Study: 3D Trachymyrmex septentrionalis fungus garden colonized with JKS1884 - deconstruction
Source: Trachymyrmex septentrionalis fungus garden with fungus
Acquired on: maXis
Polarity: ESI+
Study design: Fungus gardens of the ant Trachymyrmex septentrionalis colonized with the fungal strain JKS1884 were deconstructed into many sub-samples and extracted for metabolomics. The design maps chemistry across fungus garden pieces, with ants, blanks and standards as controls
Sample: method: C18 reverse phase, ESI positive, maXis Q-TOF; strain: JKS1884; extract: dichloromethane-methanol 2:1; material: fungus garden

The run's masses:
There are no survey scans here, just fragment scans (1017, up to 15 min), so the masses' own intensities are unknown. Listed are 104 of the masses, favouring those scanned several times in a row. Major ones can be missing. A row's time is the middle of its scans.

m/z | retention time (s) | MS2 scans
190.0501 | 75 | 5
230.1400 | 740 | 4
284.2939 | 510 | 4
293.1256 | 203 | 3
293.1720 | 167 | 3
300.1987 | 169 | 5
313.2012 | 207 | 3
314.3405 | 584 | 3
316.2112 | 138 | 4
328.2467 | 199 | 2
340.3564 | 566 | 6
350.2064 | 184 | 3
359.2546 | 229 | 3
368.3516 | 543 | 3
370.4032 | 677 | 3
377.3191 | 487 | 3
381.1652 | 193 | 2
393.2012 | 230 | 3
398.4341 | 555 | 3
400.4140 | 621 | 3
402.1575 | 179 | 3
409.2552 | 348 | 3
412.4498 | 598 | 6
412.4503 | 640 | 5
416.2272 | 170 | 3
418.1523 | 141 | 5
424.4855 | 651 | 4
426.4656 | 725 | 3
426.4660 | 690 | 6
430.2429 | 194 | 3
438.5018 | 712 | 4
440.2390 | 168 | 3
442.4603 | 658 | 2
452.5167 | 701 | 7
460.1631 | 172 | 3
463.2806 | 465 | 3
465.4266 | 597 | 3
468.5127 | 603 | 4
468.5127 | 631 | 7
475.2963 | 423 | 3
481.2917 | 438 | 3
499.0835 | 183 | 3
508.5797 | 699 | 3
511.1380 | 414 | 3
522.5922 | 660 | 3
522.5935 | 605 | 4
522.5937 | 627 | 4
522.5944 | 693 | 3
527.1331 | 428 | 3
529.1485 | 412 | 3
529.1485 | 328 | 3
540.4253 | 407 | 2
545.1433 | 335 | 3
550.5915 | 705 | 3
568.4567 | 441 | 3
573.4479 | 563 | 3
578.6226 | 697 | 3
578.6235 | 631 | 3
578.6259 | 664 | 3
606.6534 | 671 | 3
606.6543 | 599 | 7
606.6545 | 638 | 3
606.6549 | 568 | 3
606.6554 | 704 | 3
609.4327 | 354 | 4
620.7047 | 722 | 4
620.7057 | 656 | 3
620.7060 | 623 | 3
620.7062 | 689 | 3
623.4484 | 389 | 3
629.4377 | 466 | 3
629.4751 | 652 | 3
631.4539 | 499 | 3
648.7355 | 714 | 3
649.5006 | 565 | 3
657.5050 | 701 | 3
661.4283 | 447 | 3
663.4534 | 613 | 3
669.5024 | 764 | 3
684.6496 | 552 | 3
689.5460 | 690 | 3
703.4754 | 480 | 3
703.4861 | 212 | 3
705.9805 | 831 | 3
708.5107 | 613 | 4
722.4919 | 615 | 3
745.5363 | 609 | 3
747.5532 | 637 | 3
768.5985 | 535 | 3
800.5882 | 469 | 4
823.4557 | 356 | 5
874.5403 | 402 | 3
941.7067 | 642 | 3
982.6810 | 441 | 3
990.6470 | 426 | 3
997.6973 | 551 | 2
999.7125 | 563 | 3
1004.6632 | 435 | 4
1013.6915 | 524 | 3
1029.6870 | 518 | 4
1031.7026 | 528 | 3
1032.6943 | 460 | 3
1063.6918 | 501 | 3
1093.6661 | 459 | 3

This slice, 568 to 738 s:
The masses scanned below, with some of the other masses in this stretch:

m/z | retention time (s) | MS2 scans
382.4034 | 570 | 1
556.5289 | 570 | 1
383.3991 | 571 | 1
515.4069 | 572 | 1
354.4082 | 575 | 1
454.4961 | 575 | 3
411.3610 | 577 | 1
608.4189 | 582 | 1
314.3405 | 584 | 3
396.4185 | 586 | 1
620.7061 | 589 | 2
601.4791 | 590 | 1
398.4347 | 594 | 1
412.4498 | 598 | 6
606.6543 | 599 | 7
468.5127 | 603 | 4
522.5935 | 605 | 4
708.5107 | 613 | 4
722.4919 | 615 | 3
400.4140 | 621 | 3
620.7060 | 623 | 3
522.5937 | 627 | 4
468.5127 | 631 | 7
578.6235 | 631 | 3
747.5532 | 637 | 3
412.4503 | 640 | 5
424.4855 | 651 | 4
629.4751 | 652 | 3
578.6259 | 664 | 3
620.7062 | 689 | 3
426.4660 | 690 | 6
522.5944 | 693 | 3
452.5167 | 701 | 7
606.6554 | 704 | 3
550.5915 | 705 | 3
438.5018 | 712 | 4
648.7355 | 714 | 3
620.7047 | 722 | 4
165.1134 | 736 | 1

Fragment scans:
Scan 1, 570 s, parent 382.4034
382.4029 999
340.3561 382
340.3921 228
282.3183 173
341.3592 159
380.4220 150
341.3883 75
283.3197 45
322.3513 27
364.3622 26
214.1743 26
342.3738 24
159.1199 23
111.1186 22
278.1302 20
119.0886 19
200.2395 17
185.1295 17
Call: Best ion formula, uncertain: C25H52NO+. A better scan would help confirm this.
Annotated peaks:
  382.4029 C25H52NO+ precursor
  342.3738 C22H48NO+ (C3H4 lost)
  340.3921 C23H50N+ (C2H2O lost)
  340.3561 C22H46NO+ (C3H6 lost)

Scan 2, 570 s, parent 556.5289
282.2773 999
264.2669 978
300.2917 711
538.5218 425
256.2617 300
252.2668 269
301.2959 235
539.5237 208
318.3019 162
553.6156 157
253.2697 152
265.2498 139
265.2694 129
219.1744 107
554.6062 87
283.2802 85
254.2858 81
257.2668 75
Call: Best ion formula, uncertain: C34H70NO4+. A better scan would help confirm this.

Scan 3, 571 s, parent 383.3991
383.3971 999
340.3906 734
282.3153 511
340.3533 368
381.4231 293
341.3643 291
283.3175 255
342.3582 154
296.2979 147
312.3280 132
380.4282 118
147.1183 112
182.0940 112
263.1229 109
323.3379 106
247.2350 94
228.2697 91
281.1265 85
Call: Best ion formula, uncertain: C24H51N2O+. A better scan would help confirm this.

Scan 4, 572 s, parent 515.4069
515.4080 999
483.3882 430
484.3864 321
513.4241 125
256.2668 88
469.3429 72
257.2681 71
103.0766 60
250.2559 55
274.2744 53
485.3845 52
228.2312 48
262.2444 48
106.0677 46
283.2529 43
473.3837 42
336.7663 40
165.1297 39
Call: Best ion formula, uncertain: C31H56NaO4+.

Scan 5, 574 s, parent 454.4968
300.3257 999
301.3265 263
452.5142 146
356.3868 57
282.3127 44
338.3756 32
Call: Best ion formula, uncertain: C30H64NO+.
Annotated peaks:
  300.3257 C19H42NO+ (C11H22 lost)

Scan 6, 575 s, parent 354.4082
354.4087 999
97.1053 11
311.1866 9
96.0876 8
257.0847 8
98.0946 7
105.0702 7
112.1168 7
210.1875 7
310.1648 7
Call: Best ion formula, uncertain: C24H52N+.

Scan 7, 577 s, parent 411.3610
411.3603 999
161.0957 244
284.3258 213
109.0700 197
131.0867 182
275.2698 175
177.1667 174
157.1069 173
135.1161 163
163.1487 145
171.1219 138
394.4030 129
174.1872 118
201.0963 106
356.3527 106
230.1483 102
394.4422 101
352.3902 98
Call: Best ion formula, uncertain: C29H47O+.

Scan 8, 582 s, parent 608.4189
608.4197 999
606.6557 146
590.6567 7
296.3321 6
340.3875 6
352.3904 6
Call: Best ion formula, uncertain: C36H60NNaO3P+. Another ion of the same compound would help confirm this.

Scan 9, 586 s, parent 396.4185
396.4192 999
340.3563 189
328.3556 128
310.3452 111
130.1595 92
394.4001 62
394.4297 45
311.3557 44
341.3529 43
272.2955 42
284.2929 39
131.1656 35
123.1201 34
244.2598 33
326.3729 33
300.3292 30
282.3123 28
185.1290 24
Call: Best ion formula, uncertain: C26H54NO+.

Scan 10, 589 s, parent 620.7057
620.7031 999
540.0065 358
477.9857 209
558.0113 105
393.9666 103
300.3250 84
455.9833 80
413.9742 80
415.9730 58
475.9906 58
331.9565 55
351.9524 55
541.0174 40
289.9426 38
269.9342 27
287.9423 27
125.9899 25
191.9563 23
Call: Likely inorganic or metal-containing ion.

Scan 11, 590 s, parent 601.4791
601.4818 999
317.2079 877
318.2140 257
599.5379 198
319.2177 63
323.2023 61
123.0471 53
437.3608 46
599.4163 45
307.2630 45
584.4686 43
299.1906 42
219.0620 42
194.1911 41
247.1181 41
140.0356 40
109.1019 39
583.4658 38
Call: Tentative formulas, best first: C33H65N2O7+, score 0.58. If right, neutral C33H64N2O7, [M+H]+. Assuming C33H65N2O7+: assigned product ions: 583.4658 C33H63N2O6+, 323.2023 C22H27O2+, 317.2079 C15H29N2O5+, 307.2630 C20H35O2+, 247.1181 C11H19O6+, 219.0620 C7H11N2O6+, 194.1911 C13H24N+, 109.1019 C8H13+.

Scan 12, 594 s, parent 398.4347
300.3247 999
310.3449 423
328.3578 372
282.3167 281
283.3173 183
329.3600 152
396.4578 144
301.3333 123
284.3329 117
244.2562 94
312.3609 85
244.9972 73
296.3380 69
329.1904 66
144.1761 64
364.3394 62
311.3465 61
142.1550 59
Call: Best ion formula, uncertain: C26H56NO+. A better scan would help confirm this.
Annotated peaks:
  328.3578 C21H46NO+ (C5H10 lost)
  300.3247 C19H42NO+ (C7H14 lost)
  284.3329 C19H42N+ (C7H14O lost)
  282.3167 C19H40N+ (C7H16O lost)

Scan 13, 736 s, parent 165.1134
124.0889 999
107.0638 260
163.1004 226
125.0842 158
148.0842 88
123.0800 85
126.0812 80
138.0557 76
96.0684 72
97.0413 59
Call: Best ion formula, uncertain: C8H13N4+. A better scan would help confirm this. Much of the strong signal is not assigned to this ion.

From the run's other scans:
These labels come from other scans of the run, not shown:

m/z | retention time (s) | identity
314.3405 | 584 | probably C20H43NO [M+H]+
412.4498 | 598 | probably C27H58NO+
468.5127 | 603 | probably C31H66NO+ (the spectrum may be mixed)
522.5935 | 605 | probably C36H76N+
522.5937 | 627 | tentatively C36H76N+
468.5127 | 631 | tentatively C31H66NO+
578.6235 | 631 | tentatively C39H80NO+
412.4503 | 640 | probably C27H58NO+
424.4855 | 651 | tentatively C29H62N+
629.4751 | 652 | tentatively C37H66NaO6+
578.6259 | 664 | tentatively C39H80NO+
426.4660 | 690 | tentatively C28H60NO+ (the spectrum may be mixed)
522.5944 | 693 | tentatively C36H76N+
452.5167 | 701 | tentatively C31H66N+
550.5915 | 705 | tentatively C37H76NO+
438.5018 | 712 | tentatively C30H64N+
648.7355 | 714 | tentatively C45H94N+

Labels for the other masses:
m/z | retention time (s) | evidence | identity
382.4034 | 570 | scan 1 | tentatively C25H52NO+
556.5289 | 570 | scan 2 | tentatively C34H70NO4+
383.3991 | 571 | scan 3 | tentatively C24H51N2O+
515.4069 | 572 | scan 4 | tentatively C31H56NaO4+
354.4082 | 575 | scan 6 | tentatively C24H52N+
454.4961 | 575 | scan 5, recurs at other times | tentatively C30H64NO+ (perhaps background, or a peak's tail)
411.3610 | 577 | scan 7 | tentatively C29H47O+
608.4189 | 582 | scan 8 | tentatively C36H60NNaO3P+
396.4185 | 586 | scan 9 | tentatively C26H54NO+
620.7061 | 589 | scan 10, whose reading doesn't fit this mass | unknown
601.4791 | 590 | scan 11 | unknown
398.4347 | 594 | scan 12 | tentatively C26H56NO+
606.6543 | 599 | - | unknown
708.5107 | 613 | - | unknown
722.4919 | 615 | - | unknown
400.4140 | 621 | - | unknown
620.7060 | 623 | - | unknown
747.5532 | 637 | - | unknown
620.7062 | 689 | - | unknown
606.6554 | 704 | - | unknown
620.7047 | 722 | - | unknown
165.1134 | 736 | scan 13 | tentatively C8H13N4+ (the spectrum may be mixed)